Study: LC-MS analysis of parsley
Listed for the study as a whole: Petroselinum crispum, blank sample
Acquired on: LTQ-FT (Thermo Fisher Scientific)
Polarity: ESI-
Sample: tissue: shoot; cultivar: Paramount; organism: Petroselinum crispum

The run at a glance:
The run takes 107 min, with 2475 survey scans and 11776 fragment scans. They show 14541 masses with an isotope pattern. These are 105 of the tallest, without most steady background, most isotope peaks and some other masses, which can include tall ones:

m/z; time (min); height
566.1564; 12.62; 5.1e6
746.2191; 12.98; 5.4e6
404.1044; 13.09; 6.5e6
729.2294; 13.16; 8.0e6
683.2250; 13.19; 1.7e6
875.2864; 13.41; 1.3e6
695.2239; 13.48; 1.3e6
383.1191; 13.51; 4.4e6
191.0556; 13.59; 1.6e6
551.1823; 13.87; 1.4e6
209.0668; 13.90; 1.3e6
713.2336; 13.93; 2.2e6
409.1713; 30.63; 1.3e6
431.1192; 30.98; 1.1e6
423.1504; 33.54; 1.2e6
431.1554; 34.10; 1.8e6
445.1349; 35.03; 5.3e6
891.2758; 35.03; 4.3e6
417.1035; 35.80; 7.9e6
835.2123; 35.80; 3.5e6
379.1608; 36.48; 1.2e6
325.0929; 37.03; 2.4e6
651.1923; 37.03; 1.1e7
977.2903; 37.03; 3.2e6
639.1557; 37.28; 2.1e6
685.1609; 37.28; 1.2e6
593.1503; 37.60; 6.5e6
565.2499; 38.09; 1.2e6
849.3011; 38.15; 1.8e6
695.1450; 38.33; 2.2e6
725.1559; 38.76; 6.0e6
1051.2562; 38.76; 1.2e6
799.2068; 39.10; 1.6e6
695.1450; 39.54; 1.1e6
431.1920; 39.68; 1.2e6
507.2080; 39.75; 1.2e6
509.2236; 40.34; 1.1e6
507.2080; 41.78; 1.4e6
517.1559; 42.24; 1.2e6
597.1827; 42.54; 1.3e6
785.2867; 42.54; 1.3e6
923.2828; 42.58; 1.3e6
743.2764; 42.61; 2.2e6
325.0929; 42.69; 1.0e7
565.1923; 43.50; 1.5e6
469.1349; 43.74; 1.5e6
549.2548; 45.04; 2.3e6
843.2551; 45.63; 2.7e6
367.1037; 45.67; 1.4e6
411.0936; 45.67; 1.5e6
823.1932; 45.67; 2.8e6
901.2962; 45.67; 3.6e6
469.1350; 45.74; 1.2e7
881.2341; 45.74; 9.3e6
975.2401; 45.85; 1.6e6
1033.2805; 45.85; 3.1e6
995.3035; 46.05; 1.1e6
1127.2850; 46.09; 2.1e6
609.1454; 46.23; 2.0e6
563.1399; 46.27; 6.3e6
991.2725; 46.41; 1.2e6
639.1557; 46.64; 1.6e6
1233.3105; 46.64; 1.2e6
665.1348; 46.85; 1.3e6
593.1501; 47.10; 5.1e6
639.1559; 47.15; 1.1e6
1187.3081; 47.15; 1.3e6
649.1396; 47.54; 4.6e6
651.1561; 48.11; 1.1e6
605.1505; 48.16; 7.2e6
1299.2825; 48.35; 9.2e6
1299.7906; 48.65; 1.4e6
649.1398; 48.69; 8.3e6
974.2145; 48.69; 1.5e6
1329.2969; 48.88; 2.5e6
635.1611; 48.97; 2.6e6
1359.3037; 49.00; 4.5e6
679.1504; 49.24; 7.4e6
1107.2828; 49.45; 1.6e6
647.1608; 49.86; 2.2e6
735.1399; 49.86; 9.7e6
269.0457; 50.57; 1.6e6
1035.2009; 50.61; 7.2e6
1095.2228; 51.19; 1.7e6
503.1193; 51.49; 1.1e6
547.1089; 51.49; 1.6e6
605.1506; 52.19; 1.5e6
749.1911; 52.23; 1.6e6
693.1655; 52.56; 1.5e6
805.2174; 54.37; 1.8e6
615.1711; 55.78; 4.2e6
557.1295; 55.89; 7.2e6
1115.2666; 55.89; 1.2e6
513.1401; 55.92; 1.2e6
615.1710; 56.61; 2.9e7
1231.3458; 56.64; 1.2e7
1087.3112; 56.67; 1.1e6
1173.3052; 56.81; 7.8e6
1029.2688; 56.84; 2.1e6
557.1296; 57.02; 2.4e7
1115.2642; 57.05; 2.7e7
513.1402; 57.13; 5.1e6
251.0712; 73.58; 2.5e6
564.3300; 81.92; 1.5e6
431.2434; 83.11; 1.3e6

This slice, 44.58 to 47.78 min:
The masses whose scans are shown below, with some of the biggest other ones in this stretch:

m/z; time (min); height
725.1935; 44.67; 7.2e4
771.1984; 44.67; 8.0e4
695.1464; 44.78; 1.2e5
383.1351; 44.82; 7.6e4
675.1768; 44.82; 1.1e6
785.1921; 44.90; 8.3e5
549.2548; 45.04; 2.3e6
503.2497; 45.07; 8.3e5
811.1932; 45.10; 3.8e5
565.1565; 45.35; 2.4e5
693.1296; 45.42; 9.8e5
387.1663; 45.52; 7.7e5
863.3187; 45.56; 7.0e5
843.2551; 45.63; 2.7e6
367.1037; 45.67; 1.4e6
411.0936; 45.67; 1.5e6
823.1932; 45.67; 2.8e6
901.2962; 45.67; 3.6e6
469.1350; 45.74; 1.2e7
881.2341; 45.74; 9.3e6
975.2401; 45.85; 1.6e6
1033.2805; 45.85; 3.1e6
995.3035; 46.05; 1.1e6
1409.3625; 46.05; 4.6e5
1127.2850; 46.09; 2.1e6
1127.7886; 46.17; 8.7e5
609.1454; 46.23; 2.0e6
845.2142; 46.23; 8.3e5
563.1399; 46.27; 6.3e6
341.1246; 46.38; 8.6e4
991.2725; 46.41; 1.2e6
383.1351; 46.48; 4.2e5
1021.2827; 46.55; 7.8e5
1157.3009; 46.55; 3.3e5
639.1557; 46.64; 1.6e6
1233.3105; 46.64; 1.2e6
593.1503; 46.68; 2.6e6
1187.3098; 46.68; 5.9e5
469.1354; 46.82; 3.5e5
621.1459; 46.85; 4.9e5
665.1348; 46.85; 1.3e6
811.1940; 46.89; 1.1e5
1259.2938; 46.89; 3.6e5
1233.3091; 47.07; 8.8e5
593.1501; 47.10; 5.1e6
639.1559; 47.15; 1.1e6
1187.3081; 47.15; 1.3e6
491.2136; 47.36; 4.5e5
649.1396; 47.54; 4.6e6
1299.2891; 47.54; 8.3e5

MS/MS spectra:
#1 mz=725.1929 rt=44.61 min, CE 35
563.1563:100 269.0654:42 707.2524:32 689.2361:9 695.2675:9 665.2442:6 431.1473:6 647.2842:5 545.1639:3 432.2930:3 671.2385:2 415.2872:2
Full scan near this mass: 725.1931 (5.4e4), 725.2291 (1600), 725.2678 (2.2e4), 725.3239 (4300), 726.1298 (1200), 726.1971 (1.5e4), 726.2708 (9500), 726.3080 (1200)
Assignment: Ion formula probably C32H37O19-. This ion alone may not settle the call. (p = 0.66).
Peak assignments:
m/z 563.1563 C30H27O11-

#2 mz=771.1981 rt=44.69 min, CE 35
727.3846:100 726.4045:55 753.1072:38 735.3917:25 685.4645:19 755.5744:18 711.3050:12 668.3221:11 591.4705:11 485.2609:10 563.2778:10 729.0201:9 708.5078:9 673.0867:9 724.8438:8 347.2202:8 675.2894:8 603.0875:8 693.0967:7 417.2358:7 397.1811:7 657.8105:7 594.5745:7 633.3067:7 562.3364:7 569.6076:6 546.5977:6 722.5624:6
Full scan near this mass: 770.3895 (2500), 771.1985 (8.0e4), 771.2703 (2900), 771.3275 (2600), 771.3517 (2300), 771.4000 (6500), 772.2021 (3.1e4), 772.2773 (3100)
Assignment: Ion formula probably C33H39O21-. Much of the strong signal is not assigned to this ion.

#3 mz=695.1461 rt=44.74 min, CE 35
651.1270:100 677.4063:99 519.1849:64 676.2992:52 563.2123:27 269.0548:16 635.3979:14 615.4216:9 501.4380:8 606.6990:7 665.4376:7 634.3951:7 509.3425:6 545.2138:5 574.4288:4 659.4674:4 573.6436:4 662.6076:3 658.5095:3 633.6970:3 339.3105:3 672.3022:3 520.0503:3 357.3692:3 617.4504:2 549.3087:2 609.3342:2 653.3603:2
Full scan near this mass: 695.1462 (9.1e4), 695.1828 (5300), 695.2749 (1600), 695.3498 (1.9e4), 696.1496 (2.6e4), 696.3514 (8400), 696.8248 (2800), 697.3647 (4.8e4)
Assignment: Ion formula probably C30H31O19-. Much of the strong signal is not assigned to this ion.

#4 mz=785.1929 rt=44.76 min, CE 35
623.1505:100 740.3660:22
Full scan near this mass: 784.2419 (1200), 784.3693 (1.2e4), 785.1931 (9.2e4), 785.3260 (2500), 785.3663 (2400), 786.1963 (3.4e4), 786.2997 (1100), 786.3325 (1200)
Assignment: Composition C37H37O19-; not identified further. This scan alone may not settle the call.

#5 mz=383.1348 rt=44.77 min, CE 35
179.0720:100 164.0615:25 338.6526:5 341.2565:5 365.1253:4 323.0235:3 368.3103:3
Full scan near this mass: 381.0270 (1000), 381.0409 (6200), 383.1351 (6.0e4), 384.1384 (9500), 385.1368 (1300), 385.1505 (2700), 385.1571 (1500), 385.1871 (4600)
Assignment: Ion formula probably C18H23O9-. (p = 0.51).
Peak assignments:
m/z 179.0720 C10H11O3-
m/z 365.1253 C18H21O8- loss of H2O

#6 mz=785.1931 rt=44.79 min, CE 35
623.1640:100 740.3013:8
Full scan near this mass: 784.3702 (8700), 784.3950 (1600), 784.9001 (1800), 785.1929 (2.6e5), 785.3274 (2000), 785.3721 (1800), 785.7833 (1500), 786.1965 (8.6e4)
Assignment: Composition C37H37O19-; not identified further. (p = 0.96).
Peak assignments:
m/z 623.1640 C28H31O16- loss of C9H6O3

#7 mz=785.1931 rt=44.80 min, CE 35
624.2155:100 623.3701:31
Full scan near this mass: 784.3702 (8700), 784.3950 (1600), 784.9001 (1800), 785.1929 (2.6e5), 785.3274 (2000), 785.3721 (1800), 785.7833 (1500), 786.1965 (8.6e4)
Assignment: Composition C37H37O19-; not identified further. This scan alone may not settle the call.

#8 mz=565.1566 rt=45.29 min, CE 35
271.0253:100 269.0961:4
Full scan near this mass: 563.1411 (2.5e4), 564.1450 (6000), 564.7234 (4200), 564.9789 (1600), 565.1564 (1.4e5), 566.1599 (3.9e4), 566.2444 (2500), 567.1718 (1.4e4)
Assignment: Composition C26H29O14-; not identified further. (p = 0.93)

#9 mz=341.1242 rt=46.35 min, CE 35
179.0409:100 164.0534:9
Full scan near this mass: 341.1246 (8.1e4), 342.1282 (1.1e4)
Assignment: Ion formula probably C16H21O8-. This scan alone may not settle the call. Much of the strong signal is not assigned to this ion.

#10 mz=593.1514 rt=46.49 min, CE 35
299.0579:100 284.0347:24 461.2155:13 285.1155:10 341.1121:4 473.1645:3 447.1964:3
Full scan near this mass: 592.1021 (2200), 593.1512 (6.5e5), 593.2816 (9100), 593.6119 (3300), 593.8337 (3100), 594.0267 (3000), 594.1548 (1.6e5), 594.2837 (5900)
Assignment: Ion formula probably C27H29O15-. This scan alone may not settle the call.

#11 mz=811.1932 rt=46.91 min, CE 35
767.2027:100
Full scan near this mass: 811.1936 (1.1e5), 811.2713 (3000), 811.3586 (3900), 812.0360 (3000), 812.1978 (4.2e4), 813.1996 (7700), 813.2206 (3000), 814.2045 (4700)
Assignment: Ion formula probably C35H39O22-. (p = 0.66).
Peak assignments:
m/z 767.2027 C34H39O20- loss of CO2

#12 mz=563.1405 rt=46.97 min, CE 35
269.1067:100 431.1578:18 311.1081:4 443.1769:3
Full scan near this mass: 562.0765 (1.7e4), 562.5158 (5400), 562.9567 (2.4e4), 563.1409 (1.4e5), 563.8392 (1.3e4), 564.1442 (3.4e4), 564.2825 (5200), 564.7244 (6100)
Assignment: Composition C26H27O14-; not identified further. This scan alone may not settle the call. Much of the strong signal is not assigned to this ion.

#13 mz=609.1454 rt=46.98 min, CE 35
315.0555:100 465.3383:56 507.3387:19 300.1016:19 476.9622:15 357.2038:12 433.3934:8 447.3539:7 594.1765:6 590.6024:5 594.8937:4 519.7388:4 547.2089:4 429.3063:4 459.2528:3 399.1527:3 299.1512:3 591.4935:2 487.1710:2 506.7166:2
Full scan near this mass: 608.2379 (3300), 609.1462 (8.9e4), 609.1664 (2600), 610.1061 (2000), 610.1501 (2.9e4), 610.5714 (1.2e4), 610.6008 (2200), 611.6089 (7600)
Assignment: Ion formula probably C27H29O16-.

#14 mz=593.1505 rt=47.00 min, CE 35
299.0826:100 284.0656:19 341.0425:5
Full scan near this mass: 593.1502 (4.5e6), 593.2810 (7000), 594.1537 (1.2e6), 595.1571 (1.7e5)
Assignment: Composition C27H29O15-; not identified further. This scan alone may not settle the call. Much of the strong signal is not assigned to this ion.

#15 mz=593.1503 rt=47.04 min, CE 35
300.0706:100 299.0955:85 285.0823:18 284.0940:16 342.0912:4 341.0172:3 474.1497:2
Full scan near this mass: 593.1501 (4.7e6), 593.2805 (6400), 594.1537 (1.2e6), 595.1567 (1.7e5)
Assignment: Likely formula C27H30O15 ([M-H]-, ion C27H29O15-). This scan alone may not settle the call. (p = 0.82).
Chance of each structure for C27H30O15 [M-H]-:
COc1cc(-c2cc(=O)c3c(O)cc(OC4OC(CO)C(O)C(O)C4OC4OC(CO)C(O)C4O)cc3o2)ccc1O (0.15)
3'-Methoxyapiin, COc1cc(-c2cc(=O)c3c(O)cc(OC4OC(CO)C(O)C(O)C4OC4OCC(O)(CO)C4O)cc3o2)ccc1O (0.07)
COc1ccc(-c2cc(=O)c3c(O)cc(OC4OC(COC5OCC(O)C(O)C5O)C(O)C(O)C4O)cc3o2)cc1O (0.04)
COc1c(OC2OC(COC3OCC(O)(CO)C3O)C(O)C(O)C2O)cc2occ(-c3ccc(O)cc3)c(=O)c2c1O (0.04)
COc1cc(-c2coc3c(OC4OC(COC5OCC(O)(CO)C5O)C(O)C(O)C4O)c(O)ccc3c2=O)ccc1O (0.03)
other (0.67)
Peak assignments:
m/z 285.0823 C9H17O10-

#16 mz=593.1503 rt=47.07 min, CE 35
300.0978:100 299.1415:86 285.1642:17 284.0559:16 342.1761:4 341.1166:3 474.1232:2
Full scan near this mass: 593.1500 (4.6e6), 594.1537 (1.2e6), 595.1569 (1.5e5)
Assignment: Composition C27H29O15-; not identified further. This scan alone may not settle the call.

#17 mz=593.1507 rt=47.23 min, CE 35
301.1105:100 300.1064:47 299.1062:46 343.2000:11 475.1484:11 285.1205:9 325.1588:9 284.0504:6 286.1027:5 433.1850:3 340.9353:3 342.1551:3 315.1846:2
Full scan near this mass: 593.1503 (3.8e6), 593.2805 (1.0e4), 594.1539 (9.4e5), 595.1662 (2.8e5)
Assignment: Composition C27H29O15-; not identified further.

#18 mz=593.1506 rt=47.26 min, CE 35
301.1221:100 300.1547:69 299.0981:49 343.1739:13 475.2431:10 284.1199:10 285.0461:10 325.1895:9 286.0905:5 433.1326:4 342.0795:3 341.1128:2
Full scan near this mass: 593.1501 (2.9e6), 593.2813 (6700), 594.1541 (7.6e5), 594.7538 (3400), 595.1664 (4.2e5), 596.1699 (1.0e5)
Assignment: Ion formula probably C27H29O15-.

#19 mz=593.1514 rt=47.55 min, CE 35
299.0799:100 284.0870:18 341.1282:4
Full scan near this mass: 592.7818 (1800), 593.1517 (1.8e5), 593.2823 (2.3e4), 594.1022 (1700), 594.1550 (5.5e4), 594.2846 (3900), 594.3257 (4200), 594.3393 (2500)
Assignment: Composition C27H29O15-; not identified further. This scan alone may not settle the call.

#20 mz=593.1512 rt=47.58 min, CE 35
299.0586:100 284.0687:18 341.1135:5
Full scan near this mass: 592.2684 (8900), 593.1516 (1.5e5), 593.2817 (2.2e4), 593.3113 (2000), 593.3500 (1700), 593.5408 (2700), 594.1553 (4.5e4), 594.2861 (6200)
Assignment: Composition C27H29O15-; not identified further. This scan alone may not settle the call.

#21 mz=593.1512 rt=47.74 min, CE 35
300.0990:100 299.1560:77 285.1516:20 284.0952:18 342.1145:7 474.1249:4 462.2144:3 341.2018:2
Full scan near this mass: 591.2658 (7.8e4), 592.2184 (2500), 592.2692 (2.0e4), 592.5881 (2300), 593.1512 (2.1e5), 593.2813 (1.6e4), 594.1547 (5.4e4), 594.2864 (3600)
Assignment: Ion formula probably C27H29O15-. This scan alone may not settle the call.

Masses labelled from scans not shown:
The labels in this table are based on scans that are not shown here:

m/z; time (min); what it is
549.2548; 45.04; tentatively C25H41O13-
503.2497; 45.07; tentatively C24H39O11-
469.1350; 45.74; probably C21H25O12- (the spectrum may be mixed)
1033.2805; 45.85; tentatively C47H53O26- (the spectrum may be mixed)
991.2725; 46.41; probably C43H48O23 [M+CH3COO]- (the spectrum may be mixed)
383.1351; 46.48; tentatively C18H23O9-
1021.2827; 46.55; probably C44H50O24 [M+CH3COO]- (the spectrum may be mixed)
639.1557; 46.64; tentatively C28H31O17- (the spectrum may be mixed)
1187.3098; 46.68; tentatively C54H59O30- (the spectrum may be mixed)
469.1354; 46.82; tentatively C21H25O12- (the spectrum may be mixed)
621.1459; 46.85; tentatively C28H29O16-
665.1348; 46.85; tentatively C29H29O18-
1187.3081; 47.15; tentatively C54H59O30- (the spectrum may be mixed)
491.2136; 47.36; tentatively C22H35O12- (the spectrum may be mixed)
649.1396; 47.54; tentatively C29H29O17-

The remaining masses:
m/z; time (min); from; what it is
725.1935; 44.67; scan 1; tentatively C32H37O19-
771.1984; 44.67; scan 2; tentatively C33H39O21- (the spectrum may be mixed)
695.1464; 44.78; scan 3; tentatively C30H31O19- (the spectrum may be mixed)
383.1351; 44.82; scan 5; tentatively C18H23O9-
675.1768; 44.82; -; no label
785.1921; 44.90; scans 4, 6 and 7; probably C37H37O19-
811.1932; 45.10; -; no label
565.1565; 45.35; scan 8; C26H29O14-
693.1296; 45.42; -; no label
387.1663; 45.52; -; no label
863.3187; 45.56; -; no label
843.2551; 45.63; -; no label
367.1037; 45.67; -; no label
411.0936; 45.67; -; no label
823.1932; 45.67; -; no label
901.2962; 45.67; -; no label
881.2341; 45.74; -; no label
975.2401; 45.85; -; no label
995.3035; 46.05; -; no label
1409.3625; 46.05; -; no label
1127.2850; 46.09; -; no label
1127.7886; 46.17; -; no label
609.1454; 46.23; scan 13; tentatively C27H29O16-
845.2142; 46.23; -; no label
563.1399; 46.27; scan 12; probably C26H27O14- (the spectrum may be mixed)
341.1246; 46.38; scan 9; tentatively C16H21O8- (the spectrum may be mixed)
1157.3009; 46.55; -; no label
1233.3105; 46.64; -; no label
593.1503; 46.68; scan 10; tentatively C27H29O15-
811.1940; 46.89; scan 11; tentatively C35H39O22-
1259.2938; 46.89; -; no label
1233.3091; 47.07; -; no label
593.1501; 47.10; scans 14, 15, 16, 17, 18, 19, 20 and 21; probably C27H30O15 [M-H]-
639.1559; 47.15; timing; probably [M+HCOO]- of the molecule that gives 593.1501 (C27H30O15)
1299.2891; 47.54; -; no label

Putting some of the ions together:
- At 47.10 min, 2 masses probably come from one molecule, C27H30O15: 593.1501 [M-H]- and 639.1559 [M+HCOO]-.